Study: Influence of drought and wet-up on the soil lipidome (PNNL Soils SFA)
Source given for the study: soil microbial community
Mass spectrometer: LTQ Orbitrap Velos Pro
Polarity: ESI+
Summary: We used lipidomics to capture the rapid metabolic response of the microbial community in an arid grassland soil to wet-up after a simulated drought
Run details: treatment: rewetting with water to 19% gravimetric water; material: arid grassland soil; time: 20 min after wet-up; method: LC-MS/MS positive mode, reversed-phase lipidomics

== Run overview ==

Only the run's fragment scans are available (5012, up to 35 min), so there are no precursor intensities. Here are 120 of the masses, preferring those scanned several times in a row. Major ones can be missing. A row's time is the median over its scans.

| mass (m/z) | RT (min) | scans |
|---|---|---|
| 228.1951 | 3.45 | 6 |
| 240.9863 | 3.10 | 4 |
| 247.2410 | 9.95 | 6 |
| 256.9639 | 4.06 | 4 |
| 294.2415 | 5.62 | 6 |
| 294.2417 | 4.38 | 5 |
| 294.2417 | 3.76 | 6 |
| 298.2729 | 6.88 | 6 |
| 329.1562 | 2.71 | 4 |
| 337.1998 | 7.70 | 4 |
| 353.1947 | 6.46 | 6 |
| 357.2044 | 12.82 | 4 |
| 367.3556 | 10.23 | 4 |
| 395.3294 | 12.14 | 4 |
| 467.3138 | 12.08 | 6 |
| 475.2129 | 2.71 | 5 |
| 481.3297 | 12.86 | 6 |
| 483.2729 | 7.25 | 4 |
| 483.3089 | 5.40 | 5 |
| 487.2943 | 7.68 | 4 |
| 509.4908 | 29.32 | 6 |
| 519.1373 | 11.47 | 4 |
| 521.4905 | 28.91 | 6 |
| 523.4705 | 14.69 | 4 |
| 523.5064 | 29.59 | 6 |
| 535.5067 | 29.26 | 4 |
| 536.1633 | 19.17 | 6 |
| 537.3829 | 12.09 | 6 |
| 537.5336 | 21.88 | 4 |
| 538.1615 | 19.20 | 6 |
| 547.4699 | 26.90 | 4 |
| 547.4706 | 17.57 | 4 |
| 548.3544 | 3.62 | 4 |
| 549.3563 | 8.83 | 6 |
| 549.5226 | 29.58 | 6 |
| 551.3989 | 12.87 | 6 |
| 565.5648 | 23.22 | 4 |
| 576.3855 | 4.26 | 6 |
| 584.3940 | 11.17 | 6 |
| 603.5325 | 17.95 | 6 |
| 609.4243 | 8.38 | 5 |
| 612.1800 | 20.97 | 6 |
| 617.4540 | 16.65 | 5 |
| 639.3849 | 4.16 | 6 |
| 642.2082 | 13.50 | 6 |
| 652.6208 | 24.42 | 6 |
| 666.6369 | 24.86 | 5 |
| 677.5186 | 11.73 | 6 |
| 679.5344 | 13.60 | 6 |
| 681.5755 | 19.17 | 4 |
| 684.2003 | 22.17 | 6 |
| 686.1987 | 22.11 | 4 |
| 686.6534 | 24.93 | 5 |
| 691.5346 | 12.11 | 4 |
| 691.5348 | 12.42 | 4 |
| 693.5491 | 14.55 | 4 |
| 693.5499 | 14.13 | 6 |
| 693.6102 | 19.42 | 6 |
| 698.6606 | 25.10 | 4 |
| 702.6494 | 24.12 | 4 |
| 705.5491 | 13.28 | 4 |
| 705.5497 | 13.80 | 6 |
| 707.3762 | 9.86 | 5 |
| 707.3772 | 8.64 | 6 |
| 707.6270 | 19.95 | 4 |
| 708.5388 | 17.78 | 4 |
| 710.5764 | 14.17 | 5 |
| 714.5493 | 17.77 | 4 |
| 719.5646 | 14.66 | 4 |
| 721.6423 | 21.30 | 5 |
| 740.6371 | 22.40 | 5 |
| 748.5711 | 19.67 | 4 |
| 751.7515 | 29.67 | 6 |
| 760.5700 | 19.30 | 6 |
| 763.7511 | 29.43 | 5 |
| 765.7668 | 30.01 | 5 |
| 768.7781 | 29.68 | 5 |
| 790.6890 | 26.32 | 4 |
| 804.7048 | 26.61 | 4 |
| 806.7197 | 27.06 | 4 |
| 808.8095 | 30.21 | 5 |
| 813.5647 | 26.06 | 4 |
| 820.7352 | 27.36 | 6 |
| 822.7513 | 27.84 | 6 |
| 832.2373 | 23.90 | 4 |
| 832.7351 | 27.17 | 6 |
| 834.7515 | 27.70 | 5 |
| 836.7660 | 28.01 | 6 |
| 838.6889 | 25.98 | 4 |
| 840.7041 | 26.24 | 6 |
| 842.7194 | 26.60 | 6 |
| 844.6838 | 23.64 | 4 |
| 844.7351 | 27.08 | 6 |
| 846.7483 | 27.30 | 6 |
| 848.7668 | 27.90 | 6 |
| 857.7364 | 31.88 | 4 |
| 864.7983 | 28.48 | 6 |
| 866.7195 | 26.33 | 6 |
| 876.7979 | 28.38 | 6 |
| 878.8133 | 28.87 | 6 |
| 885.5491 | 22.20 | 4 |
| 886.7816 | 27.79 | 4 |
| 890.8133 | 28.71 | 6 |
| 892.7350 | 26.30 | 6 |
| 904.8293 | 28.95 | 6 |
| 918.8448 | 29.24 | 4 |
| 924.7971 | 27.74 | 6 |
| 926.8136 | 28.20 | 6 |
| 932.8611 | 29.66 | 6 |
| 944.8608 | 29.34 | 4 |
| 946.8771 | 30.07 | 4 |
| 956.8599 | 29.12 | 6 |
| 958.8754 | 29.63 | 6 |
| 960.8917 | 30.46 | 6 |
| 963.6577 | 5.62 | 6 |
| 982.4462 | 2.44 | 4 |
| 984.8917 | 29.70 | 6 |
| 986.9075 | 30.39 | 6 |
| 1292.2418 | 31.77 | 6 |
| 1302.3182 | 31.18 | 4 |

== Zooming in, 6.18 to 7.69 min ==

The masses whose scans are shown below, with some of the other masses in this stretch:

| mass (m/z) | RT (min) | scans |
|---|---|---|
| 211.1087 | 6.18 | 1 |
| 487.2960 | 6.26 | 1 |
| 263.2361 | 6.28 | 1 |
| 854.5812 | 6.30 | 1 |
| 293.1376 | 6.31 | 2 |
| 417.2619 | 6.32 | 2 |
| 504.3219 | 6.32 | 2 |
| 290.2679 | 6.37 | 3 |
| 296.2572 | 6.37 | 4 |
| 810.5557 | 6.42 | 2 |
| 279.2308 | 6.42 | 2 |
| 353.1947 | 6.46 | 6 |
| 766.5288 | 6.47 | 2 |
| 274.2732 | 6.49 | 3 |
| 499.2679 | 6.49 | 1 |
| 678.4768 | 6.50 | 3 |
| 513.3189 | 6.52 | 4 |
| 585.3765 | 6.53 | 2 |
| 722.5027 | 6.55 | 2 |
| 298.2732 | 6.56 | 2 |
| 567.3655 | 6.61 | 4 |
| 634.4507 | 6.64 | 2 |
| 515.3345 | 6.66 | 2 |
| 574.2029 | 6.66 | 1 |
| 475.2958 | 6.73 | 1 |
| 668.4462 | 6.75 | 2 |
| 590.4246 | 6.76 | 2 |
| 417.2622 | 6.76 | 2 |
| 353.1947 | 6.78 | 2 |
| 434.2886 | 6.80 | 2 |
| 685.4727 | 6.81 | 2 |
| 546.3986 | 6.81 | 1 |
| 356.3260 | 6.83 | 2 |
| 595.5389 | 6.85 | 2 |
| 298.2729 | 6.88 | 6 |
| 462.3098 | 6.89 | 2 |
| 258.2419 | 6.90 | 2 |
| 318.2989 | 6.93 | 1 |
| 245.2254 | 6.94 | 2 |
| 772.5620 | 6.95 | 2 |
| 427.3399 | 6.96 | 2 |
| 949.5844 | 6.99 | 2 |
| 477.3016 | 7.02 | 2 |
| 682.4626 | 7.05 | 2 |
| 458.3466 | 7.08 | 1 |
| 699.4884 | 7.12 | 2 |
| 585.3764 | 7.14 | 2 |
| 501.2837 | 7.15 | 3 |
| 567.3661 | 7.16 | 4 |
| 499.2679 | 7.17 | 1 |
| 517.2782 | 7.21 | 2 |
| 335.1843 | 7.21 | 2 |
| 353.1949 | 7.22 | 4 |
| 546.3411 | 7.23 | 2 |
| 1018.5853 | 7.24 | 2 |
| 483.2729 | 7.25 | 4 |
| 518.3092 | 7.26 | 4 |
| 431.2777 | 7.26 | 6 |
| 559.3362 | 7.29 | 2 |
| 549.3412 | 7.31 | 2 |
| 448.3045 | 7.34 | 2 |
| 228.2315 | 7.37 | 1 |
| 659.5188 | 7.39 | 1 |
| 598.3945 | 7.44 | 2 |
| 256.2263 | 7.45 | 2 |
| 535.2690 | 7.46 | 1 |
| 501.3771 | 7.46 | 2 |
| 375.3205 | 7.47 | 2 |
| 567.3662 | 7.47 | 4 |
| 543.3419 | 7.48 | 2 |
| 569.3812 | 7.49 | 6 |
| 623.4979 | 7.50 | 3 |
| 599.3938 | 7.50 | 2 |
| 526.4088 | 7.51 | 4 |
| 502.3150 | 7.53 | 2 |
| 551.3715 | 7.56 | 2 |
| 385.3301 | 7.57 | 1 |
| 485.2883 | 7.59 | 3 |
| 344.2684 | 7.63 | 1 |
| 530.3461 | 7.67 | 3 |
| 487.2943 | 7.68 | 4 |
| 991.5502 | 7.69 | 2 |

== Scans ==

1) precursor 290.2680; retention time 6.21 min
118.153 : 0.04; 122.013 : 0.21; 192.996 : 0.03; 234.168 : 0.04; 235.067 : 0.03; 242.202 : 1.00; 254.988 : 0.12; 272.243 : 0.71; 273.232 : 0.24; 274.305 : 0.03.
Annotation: Best ion formula, uncertain: C16H36NO3+. A better scan would help confirm this. Much of the strong signal is not assigned to this ion.

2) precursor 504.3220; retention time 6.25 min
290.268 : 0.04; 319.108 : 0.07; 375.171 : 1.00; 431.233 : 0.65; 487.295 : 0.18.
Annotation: Best ion formula, uncertain: C29H47NO4P+. (p = 0.59).
Candidates for C29H43O4P [M+NH4]+, with the chance of each:
  47% CC(C)(C)c1cc2c(c(C(C)(C)C)c1)OP(=O)(O)Oc1c(cc(C(C)(C)C)cc1C(C)(C)C)C2
  53% none of these
Peak formulas, by exact mass:
  487.295 C29H44O4P+ loss of NH3
  431.233 C25H36O4P+ loss of C4H11N
  375.171 C21H28O4P+ loss of C8H19N
  319.108 C17H20O4P+ loss of C12H27N

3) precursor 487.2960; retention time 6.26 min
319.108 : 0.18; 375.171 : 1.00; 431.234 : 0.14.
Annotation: [M+H]+ of C29H43O4P; best candidate, uncertain: CC(C)(C)c1cc2c(c(C(C)(C)C)c1)OP(=O)(O)Oc1c(cc(C(C)(C)C)cc1C(C)(C)C)C2. (p = 0.53). Class: Organic phosphoric acids and derivatives.
Candidates for C29H43O4P [M+H]+, with the chance of each:
  53% CC(C)(C)c1cc2c(c(C(C)(C)C)c1)OP(=O)(O)Oc1c(cc(C(C)(C)C)cc1C(C)(C)C)C2
  4% CC(C)(C)c1ccc2c(C(C)(C)C)c1Cc1c(C(C)(C)C)ccc(c1C(C)(C)C)OP(=O)(O)O2
  4% COP1(=O)Oc2c(cc(C(C)(C)C)cc2C(C)(C)C)-c2cc(C(C)(C)C)cc(C(C)(C)C)c2O1
  4% CC(C)(C)c1cc2c(c(C(C)(C)C)c1)Cc1c(cc(C(C)(C)C)cc1C(C)(C)C)OP(=O)(O)O2
  35% none of these
Peak formulas, by exact mass:
  431.234 C25H36O4P+ loss of C4H8
  375.171 C21H28O4P+ loss of C8H16
  319.108 C17H20O4P+ loss of C12H24

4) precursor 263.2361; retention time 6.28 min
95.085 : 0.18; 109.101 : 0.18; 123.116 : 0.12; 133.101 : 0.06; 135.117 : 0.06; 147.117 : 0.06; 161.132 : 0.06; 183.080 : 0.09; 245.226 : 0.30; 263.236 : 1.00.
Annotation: Ion formula C18H31O+; adduct and structure open. (p = 1.00). Class: Fatty Acyls.
Peak formulas, by exact mass:
  263.236 C18H31O+ (precursor)
  245.226 C18H29+ loss of H2O
  161.132 C12H17+ loss of C6H14O
  147.117 C11H15+ loss of C7H16O
  135.117 C10H15+ loss of C8H16O
  133.101 C10H13+ loss of C8H18O
  123.116 C9H15+ loss of C9H16O
  109.101 C8H13+ loss of C10H18O
  95.085 C7H11+ loss of C11H20O

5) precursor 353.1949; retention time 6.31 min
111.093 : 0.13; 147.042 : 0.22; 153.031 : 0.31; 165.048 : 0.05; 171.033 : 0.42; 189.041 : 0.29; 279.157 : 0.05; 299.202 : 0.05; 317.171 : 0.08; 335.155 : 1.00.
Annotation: Ion formula C19H29O6+; adduct and structure open. A better scan would help confirm this. Much of the strong signal is not assigned to this ion.

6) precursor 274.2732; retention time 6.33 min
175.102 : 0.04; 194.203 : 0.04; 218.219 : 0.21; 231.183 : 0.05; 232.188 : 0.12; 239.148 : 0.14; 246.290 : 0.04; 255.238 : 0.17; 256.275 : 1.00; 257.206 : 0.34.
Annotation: Best ion formula, uncertain: C16H36NO2+. Much of the strong signal is not assigned to this ion.

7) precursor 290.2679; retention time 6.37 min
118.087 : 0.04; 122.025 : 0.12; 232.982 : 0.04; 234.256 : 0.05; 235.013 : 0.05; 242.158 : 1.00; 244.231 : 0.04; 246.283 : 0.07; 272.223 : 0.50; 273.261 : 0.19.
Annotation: Best ion formula, uncertain: C16H36NO3+. Much of the strong signal is not assigned to this ion.

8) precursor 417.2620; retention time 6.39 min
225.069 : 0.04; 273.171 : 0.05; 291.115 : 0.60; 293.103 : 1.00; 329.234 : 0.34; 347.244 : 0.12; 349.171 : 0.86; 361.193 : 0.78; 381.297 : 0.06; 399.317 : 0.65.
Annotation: Ion formula C25H37O5+; adduct and structure open. A better scan would help confirm this. Much of the strong signal is not assigned to this ion.

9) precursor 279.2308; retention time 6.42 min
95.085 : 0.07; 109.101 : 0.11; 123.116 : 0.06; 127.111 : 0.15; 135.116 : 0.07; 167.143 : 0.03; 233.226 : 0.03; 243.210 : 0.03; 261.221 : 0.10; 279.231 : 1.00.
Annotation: Ion formula C18H31O2+; adduct and structure open. (p = 1.00).
Peak formulas, by exact mass:
  279.231 C18H31O2+ (precursor)
  261.221 C18H29O+ loss of H2O
  243.210 C18H27+ loss of 2 H2O
  233.226 C17H29+ loss of CH2O2
  167.143 C11H19O+ loss of C7H12O
  135.116 C10H15+ loss of C8H16O2
  127.111 C8H15O+ loss of C10H16O
  123.116 C9H15+ loss of C9H16O2
  109.101 C8H13+ loss of C10H18O2
  95.085 C7H11+ loss of C11H20O2

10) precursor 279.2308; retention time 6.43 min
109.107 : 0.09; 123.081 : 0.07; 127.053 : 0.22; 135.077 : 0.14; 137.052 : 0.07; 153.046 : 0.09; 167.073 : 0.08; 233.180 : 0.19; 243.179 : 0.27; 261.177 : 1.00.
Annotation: Ion formula C18H31O2+; adduct and structure open. A better scan would help confirm this. Much of the strong signal is not assigned to this ion.

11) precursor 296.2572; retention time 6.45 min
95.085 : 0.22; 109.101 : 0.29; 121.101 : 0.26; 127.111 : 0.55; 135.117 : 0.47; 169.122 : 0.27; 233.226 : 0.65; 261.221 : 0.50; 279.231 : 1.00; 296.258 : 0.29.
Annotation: Ion formula C18H34NO2+; adduct and structure open. (p = 1.00).
Peak formulas, by exact mass:
  296.258 C18H34NO2+ (precursor)
  279.231 C18H31O2+ loss of NH3
  261.221 C18H29O+ loss of H2O + NH3
  233.226 C17H29+ loss of CH5NO2
  169.122 C10H17O2+ loss of C8H17N
  135.117 C10H15+ loss of C8H19NO2
  127.111 C8H15O+ loss of C10H19NO
  121.101 C9H13+ loss of C9H21NO2
  109.101 C8H13+ loss of C10H21NO2
  95.085 C7H11+

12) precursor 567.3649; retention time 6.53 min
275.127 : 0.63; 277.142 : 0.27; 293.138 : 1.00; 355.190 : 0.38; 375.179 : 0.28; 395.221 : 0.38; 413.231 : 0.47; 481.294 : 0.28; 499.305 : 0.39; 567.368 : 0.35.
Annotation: C35H51O6+; most likely C35H50O6 as [M+H]+. No structure assigned. (p = 0.82).
Peak formulas, by exact mass:
  567.368 C35H51O6+ (precursor)
  499.305 C30H43O6+ loss of C5H8
  481.294 C30H41O5+ loss of C5H10O
  413.231 C25H33O5+ loss of C10H18O
  395.221 C25H31O4+ loss of C10H20O2
  375.179 C21H27O6+ loss of C14H24
  355.190 C22H27O4+
  293.138 C16H21O5+
  277.142 C16H21O4+
  275.127 C16H19O4+

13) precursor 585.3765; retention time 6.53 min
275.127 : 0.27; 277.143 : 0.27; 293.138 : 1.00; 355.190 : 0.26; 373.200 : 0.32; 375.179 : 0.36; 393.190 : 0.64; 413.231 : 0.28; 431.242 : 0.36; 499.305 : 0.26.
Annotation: C35H53O7+; most likely C35H52O7 as [M+H]+. No structure assigned. (p = 0.94).
Peak formulas, by exact mass:
  499.305 C30H43O6+ loss of C5H10O
  431.242 C25H35O6+ loss of C10H18O
  413.231 C25H33O5+ loss of C10H20O2
  393.190 C21H29O7+ loss of C14H24
  375.179 C21H27O6+
  373.200 C22H29O5+
  355.190 C22H27O4+
  293.138 C16H21O5+
  277.143 C16H21O4+
  275.127 C16H19O4+

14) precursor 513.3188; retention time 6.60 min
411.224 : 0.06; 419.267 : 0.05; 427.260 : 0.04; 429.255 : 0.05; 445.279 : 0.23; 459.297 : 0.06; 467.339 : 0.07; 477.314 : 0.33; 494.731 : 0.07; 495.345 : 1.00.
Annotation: Ion formula C31H45O6+; adduct and structure open. A better scan would help confirm this. Much of the strong signal is not assigned to this ion.

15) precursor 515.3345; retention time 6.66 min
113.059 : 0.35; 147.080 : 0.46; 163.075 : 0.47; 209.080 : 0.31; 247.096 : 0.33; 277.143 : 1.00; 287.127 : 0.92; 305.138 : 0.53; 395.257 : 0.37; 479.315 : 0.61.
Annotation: Ion formula C31H47O6+; adduct and structure open. (p = 1.00).
Peak formulas, by exact mass:
  479.315 C31H43O4+ loss of 2 H2O
  395.257 C26H35O3+ loss of C5H12O3
  305.138 C17H21O5+
  287.127 C17H19O4+
  277.143 C16H21O4+
  247.096 C14H15O4+
  209.080 C11H13O4+
  163.075 C10H11O2+
  147.080 C10H11O+
  113.059 C6H9O2+

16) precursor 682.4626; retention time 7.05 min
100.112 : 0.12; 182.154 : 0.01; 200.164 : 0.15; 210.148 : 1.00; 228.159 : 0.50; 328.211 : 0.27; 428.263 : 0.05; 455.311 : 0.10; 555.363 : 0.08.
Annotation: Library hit: Enniatin A; C36H63N3O9; [M+H]+; CCC(C)C1C(=O)OC(C(C)C)C(=O)N(C)C(C(C)CC)C(=O)OC(C(C)C)C(=O)N(C)C(C(C)CC)C(=O)OC(C(C)C)C(=O)N1C. No standard was run, so an isomer is possible.
Peak formulas, by exact mass:
  555.363 C29H51N2O8+ loss of C7H13NO
  455.311 C24H43N2O6+
  428.263 C22H38NO7+
  328.211 C17H30NO5+
  228.159 C12H22NO3+
  210.148 C12H20NO2+
  200.164 C11H22NO2+
  182.154 C11H20NO+
  100.112 C6H14N+

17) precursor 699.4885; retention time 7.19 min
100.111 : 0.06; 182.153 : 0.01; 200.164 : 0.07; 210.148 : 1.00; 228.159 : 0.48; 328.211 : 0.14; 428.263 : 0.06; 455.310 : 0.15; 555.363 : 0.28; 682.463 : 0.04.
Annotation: Elutes with scan 16, and together they fit one molecule, C36H63N3O9, as [M+H]+ there and [M+NH4]+ here. [M+NH4]+ of Enniatin A (C36H63N3O9); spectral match. C1(=O)OC(C(C)C)C(=O)N(C)C(C(C)CC)C(=O)OC(C(C)C)C(=O)N(C)C(C(C)CC)C(=O)OC(C(C)C)C(=O)N(C)C1C(C)CC No standard was run, so an isomer is possible. Class: Peptidomimetics.
Peak formulas, by exact mass:
  682.463 C36H64N3O9+ loss of NH3
  555.363 C29H51N2O8+ loss of C7H16N2O
  455.310 C24H43N2O6+
  428.263 C22H38NO7+
  328.211 C17H30NO5+
  228.159 C12H22NO3+
  210.148 C12H20NO2+
  200.164 C11H22NO2+
  182.153 C11H20NO+
  100.111 C6H14N+

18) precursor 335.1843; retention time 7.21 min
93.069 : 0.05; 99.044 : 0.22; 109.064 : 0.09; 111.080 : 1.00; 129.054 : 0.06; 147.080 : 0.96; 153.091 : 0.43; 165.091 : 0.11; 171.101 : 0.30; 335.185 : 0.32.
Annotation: Best ion formula, uncertain: C19H27O5+. (p = 0.52).
Peak formulas, by exact mass:
  335.185 C19H27O5+ (precursor)
  171.101 C9H15O3+ loss of C10H12O2
  165.091 C10H13O2+ loss of C9H14O3
  153.091 C9H13O2+ loss of C10H14O3
  147.080 C10H11O+ loss of C9H16O4
  129.054 C6H9O3+
  111.080 C7H11O+
  109.064 C7H9O+
  99.044 C5H7O2+
  93.069 C7H9+

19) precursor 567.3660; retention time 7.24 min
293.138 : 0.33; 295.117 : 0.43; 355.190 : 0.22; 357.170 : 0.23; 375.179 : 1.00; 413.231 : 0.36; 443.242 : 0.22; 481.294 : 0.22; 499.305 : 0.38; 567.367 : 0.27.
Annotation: Ion formula C35H51O6+; adduct and structure open. (p = 0.96).
Peak formulas, by exact mass:
  567.367 C35H51O6+ (precursor)
  499.305 C30H43O6+ loss of C5H8
  481.294 C30H41O5+ loss of C5H10O
  443.242 C26H35O6+ loss of C9H16
  413.231 C25H33O5+ loss of C10H18O
  375.179 C21H27O6+ loss of C14H24
  357.170 C21H25O5+
  355.190 C22H27O4+
  295.117 C15H19O6+
  293.138 C16H21O5+

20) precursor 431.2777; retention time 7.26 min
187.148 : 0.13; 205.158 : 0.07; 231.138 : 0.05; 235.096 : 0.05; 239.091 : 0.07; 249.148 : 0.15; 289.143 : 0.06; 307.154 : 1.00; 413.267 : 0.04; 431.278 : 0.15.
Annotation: C26H39O5+; most likely C26H38O5 as [M+H]+. No structure assigned. (p = 0.99).
Candidates for C26H38O5 [M+H]+, with the chance of each:
  23% Lupulone C, CC(C)=CCC1(CC=C(C)C)C(=O)C(C(=O)CC(C)C)=C2OC(C(C)(C)O)CC2=C1O
  6% CC(C)=CCC1(O)C(=O)C(C(=O)CC(C)C)=C(O)C(CC=C(C)C)(CC=C(C)C)C1=O
  4% CC(C)=CCC1(CC=C(C)C)C(=O)C(C(=O)CC(C)C)=C(O)C(C(=O)CC(C)C)=C1O
  4% CCC(C)C(=O)C1=C2OC(C(C)(C)O)CC2=C(O)C(CC=C(C)C)(CC=C(C)C)C1=O
  63% none of these
Peak formulas, by exact mass:
  431.278 C26H39O5+ (precursor)
  413.267 C26H37O4+ loss of H2O
  307.154 C17H23O5+ loss of C9H16
  289.143 C17H21O4+ loss of C9H18O
  249.148 C15H21O3+ loss of C11H18O2
  239.091 C12H15O5+ loss of C14H24
  235.096 C13H15O4+ loss of C13H24O
  231.138 C15H19O2+
  205.158 C14H21O+
  187.148 C14H19+

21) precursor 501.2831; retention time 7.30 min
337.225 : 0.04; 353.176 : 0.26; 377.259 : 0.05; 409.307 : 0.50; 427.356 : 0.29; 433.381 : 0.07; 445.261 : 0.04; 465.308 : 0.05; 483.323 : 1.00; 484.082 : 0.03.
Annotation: Best ion formula, uncertain: C29H41O7+. A better scan would help confirm this. Much of the strong signal is not assigned to this ion.

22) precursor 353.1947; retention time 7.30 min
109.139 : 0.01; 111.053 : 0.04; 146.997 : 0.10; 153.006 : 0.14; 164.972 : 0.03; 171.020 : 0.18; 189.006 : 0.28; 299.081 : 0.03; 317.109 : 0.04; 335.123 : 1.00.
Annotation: Ion formula C19H29O6+; adduct and structure open. A better scan would help confirm this. Much of the strong signal is not assigned to this ion.

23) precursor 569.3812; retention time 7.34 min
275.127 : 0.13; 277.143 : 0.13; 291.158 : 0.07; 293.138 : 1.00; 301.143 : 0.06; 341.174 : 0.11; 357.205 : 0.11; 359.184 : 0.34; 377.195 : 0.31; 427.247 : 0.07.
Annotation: C35H53O6+; most likely C35H52O6 as [M+H]+. No structure assigned. (p = 0.95).
Peak formulas, by exact mass:
  427.247 C26H35O5+ loss of C9H18O
  377.195 C21H29O6+ loss of C14H24
  359.184 C21H27O5+
  357.205 C22H29O4+
  341.174 C21H25O4+
  301.143 C18H21O4+
  293.138 C16H21O5+
  291.158 C17H23O4+
  277.143 C16H21O4+
  275.127 C16H19O4+

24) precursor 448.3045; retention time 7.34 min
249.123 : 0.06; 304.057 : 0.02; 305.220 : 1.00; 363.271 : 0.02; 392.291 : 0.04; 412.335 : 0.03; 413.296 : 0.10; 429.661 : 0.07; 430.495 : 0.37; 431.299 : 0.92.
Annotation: Ion formula C26H42NO5+; adduct and structure open. A better scan would help confirm this. Much of the strong signal is not assigned to this ion.

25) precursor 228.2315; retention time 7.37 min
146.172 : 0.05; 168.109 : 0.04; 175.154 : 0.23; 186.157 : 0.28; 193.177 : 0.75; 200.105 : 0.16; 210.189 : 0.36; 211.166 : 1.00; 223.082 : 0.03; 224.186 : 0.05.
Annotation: Best ion formula, uncertain: C14H30NO+. A better scan would help confirm this. Much of the strong signal is not assigned to this ion.

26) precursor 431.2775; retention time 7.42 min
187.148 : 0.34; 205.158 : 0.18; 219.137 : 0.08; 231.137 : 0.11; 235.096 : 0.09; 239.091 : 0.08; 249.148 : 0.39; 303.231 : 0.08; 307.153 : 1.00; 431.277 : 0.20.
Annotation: Ion formula C26H39O5+; adduct and structure open. (p = 0.99).
Peak formulas, by exact mass:
  431.277 C26H39O5+ (precursor)
  307.153 C17H23O5+ loss of C9H16
  303.231 C20H31O2+ loss of C6H8O3
  249.148 C15H21O3+ loss of C11H18O2
  239.091 C12H15O5+ loss of C14H24
  235.096 C13H15O4+ loss of C13H24O
  231.137 C15H19O2+
  219.137 C14H19O2+
  205.158 C14H21O+
  187.148 C14H19+

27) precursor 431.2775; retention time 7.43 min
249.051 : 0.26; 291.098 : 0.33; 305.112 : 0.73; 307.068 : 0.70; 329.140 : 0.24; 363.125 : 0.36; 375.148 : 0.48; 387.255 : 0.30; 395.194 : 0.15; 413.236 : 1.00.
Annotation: Ion formula C26H39O5+; adduct and structure open. A better scan would help confirm this. Much of the strong signal is not assigned to this ion.

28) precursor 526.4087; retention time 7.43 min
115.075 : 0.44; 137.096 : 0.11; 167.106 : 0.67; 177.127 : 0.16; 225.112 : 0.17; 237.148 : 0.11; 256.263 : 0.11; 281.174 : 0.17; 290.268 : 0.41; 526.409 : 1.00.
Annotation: Best ion formula, uncertain: C30H56NO6+. (p = 0.85).
Peak formulas, by exact mass:
  526.409 C30H56NO6+ (precursor)
  290.268 C16H36NO3+
  281.174 C16H25O4+
  256.263 C16H34NO+
  237.148 C14H21O3+
  225.112 C12H17O4+
  177.127 C12H17O+
  167.106 C10H15O2+
  137.096 C9H13O+
  115.075 C6H11O2+

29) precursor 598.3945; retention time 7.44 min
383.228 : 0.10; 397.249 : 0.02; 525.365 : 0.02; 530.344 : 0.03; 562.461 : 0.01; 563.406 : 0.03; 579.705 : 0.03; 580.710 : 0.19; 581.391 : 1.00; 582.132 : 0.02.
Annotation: Ion formula C32H56NO9+; adduct and structure open. (p = 0.96). Class: Macrolides and analogues. A better scan would help confirm this.
Peak formulas, by exact mass:
  581.391 C32H55NO8+•
  383.228 C17H35O9+

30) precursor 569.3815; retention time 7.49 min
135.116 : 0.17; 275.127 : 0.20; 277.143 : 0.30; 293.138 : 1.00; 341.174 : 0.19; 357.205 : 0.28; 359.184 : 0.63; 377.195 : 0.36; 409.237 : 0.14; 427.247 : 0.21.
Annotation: C35H53O6+; most likely C35H52O6 as [M+H]+. No structure assigned. (p = 0.95).
Peak formulas, by exact mass:
  427.247 C26H35O5+ loss of C9H18O
  409.237 C26H33O4+ loss of C9H20O2
  377.195 C21H29O6+ loss of C14H24
  359.184 C21H27O5+
  357.205 C22H29O4+
  341.174 C21H25O4+
  293.138 C16H21O5+
  277.143 C16H21O4+
  275.127 C16H19O4+
  135.116 C10H15+

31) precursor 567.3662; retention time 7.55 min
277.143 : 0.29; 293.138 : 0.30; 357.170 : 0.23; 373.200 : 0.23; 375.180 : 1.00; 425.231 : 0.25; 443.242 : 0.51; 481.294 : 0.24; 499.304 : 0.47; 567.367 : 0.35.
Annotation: Ion formula C35H51O6+; adduct and structure open. (p = 0.96).
Peak formulas, by exact mass:
  567.367 C35H51O6+ (precursor)
  499.304 C30H43O6+ loss of C5H8
  481.294 C30H41O5+ loss of C5H10O
  443.242 C26H35O6+ loss of C9H16
  425.231 C26H33O5+ loss of C9H18O
  375.180 C21H27O6+ loss of C14H24
  373.200 C22H29O5+ loss of C13H22O
  357.170 C21H25O5+
  293.138 C16H21O5+
  277.143 C16H21O4+

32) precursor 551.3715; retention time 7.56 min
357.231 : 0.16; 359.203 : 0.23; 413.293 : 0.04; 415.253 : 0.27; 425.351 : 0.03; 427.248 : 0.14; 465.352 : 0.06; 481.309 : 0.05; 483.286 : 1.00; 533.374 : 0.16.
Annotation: Best ion formula, uncertain: C35H51O5+. A better scan would help confirm this. Much of the strong signal is not assigned to this ion.

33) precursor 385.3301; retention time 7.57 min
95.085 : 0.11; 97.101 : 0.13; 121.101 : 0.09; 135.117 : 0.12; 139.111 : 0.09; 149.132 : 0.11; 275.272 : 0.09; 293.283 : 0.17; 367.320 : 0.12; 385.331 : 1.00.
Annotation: A weak lead: MG 20:1, C23H44O4, [M+H]+. (p = 0.59).
Peak formulas, by exact mass:
  385.331 C23H45O4+ (precursor)
  367.320 C23H43O3+ loss of H2O
  293.283 C20H37O+ loss of C3H8O3
  275.272 C20H35+
  149.132 C11H17+
  139.111 C9H15O+
  135.117 C10H15+
  121.101 C9H13+
  97.101 C7H13+
  95.085 C7H11+

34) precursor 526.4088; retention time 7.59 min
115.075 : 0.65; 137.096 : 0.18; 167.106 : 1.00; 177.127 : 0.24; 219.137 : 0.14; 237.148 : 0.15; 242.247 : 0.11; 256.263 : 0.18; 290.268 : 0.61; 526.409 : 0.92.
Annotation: Best ion formula, uncertain: C30H56NO6+. (p = 0.85).
Peak formulas, by exact mass:
  526.409 C30H56NO6+ (precursor)
  290.268 C16H36NO3+
  256.263 C16H34NO+
  242.247 C15H32NO+
  237.148 C14H21O3+
  219.137 C14H19O2+
  177.127 C12H17O+
  167.106 C10H15O2+
  137.096 C9H13O+
  115.075 C6H11O2+

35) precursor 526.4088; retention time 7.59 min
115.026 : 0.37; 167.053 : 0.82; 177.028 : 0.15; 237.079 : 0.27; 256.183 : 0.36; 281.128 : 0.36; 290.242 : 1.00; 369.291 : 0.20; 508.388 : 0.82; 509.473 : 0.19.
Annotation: Best ion formula, uncertain: C30H56NO6+. A better scan would help confirm this. Much of the strong signal is not assigned to this ion.

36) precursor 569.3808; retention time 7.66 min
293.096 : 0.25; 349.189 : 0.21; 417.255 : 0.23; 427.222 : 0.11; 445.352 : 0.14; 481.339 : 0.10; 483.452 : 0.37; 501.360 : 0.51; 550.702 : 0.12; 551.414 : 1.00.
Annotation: Ion formula C35H53O6+; adduct and structure open. A better scan would help confirm this. Much of the strong signal is not assigned to this ion.

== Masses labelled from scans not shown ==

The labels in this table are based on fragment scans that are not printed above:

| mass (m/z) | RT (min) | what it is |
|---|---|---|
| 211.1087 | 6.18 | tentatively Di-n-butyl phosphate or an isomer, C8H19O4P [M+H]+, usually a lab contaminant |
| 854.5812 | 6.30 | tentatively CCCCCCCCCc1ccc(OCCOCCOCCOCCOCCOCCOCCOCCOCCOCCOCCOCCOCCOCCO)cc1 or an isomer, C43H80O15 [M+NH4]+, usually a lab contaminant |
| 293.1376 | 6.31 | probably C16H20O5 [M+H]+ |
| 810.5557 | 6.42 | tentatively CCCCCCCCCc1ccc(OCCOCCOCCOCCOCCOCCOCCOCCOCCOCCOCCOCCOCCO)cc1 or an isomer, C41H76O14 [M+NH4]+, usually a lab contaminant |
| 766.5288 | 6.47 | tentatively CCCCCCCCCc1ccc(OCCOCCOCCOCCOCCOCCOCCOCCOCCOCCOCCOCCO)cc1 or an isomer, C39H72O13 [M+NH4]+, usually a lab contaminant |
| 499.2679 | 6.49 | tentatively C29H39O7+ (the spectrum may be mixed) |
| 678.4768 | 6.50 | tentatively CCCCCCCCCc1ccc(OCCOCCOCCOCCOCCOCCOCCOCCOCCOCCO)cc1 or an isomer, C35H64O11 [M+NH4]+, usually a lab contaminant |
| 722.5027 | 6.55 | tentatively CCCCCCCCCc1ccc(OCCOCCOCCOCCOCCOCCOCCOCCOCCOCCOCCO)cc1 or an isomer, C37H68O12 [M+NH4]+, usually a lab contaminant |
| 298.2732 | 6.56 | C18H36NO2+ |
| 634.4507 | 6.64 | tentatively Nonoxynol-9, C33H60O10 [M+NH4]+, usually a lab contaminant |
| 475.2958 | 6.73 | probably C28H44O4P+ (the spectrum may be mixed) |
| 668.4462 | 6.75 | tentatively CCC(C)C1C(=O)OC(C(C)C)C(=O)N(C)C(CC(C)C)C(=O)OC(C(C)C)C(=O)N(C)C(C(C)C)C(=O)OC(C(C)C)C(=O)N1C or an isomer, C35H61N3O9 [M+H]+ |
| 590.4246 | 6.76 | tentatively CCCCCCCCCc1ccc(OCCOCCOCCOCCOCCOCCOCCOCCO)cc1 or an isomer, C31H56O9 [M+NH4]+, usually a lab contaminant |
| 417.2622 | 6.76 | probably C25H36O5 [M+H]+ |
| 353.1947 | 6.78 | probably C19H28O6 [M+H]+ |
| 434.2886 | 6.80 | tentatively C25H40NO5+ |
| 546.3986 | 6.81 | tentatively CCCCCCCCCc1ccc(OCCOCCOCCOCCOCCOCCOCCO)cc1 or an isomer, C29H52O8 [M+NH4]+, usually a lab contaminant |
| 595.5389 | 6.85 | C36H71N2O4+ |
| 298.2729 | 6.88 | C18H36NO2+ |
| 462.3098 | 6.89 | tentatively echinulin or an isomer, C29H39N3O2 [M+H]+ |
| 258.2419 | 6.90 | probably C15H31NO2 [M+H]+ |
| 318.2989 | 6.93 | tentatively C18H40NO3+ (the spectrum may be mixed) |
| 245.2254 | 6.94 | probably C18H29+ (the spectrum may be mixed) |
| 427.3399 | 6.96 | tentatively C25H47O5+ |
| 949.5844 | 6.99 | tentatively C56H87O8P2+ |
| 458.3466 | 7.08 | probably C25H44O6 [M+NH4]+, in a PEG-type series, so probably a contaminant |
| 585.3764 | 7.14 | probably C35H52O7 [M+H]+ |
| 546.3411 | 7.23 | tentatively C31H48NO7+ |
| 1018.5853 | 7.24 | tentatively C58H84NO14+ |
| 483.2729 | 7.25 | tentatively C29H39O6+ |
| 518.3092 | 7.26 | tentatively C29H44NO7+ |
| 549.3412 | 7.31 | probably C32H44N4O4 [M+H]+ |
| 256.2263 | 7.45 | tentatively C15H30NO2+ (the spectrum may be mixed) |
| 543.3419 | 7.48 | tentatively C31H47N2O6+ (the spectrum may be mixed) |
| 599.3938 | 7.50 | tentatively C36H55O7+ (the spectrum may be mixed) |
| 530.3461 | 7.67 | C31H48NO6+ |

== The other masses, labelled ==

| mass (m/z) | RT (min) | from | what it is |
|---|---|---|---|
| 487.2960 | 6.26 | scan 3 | tentatively CC(C)(C)c1cc2c(c(C(C)(C)C)c1)OP(=O)(O)Oc1c(cc(C(C)(C)C)cc1C(C)(C)C)C2, C29H43O4P [M+H]+, usually a lab contaminant |
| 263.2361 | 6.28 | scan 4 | C18H31O+ |
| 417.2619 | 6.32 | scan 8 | probably C25H37O5+ (the spectrum may be mixed) |
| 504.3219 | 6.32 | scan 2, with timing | probably [M+NH4]+ of the molecule that gives 487.2960 (C29H43O4P), usually a lab contaminant |
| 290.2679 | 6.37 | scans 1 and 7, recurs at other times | tentatively C16H36NO3+ (the spectrum may be mixed) (perhaps background, or a peak's tail) |
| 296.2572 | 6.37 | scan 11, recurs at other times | C18H34NO2+ (perhaps background, or a peak's tail) |
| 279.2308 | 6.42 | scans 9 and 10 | C18H31O2+ |
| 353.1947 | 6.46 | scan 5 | probably C19H29O6+ (the spectrum may be mixed) |
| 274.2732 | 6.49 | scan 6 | tentatively C16H36NO2+ (the spectrum may be mixed) |
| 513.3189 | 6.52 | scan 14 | probably C31H45O6+ (the spectrum may be mixed) |
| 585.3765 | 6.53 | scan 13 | probably C35H52O7 [M+H]+ |
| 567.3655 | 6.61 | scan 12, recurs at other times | probably C35H50O6 [M+H]+ (perhaps background, or a peak's tail) |
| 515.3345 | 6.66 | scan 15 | C31H47O6+ |
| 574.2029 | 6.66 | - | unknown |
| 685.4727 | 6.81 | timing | probably [M+NH4]+ of the molecule that gives 668.4462 (C35H61N3O9) |
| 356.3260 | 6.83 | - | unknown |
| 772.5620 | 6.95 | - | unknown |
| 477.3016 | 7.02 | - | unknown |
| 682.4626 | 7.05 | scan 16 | putatively Enniatin A or an isomer, C36H63N3O9 [M+H]+ |
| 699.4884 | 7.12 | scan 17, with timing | probably [M+NH4]+ of the molecule that gives 682.4626 (putatively Enniatin A or an isomer) |
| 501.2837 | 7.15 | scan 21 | tentatively C29H41O7+ (the spectrum may be mixed) |
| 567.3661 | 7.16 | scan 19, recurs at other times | C35H51O6+ (perhaps background, or a peak's tail) |
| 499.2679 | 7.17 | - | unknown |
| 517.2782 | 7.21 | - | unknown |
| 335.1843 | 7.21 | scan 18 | tentatively C19H27O5+ |
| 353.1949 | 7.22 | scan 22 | probably C19H29O6+ (the spectrum may be mixed) |
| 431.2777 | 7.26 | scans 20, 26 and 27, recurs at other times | probably C26H38O5 [M+H]+ (perhaps background, or a peak's tail) |
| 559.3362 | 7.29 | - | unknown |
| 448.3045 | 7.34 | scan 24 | probably C26H42NO5+ (the spectrum may be mixed) |
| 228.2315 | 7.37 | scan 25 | tentatively C14H30NO+ (the spectrum may be mixed) |
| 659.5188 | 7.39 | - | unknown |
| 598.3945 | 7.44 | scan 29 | probably C32H56NO9+ |
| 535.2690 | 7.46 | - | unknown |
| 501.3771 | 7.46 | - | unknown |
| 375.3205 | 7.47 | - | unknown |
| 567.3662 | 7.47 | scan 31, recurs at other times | C35H51O6+ (perhaps background, or a peak's tail) |
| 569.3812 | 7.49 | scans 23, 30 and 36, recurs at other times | probably C35H52O6 [M+H]+ (perhaps background, or a peak's tail) |
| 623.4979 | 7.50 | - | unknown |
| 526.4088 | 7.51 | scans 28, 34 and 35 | tentatively C30H56NO6+ |
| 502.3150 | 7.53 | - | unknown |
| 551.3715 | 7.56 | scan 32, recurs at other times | tentatively C35H51O5+ (the spectrum may be mixed) (perhaps background, or a peak's tail) |
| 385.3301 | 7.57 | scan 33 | tentatively MG 20:1, C23H44O4 [M+H]+ |
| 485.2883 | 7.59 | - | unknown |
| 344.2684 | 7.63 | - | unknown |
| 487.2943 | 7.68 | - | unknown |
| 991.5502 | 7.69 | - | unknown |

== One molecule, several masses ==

- At 6.26 min, 2 masses probably come from one molecule, tentatively CC(C)(C)c1cc2c(c(C(C)(C)C)c1)OP(=O)(O)Oc1c(cc(C(C)(C)C)cc1C(C)(C)C)C2 (C29H43O4P), usually a lab contaminant: 487.2960 [M+H]+ and 504.3219 [M+NH4]+.
- At 6.75 min, 2 masses probably come from one molecule, tentatively CCC(C)C1C(=O)OC(C(C)C)C(=O)N(C)C(CC(C)C)C(=O)OC(C(C)C)C(=O)N(C)C(C(C)C)C(=O)OC(C(C)C)C(=O)N1C or an isomer (C35H61N3O9): 668.4462 [M+H]+ and 685.4727 [M+NH4]+.
- At 7.05 min, 2 masses probably come from one molecule, putatively Enniatin A or an isomer (C36H63N3O9): 682.4626 [M+H]+ and 699.4884 [M+NH4]+.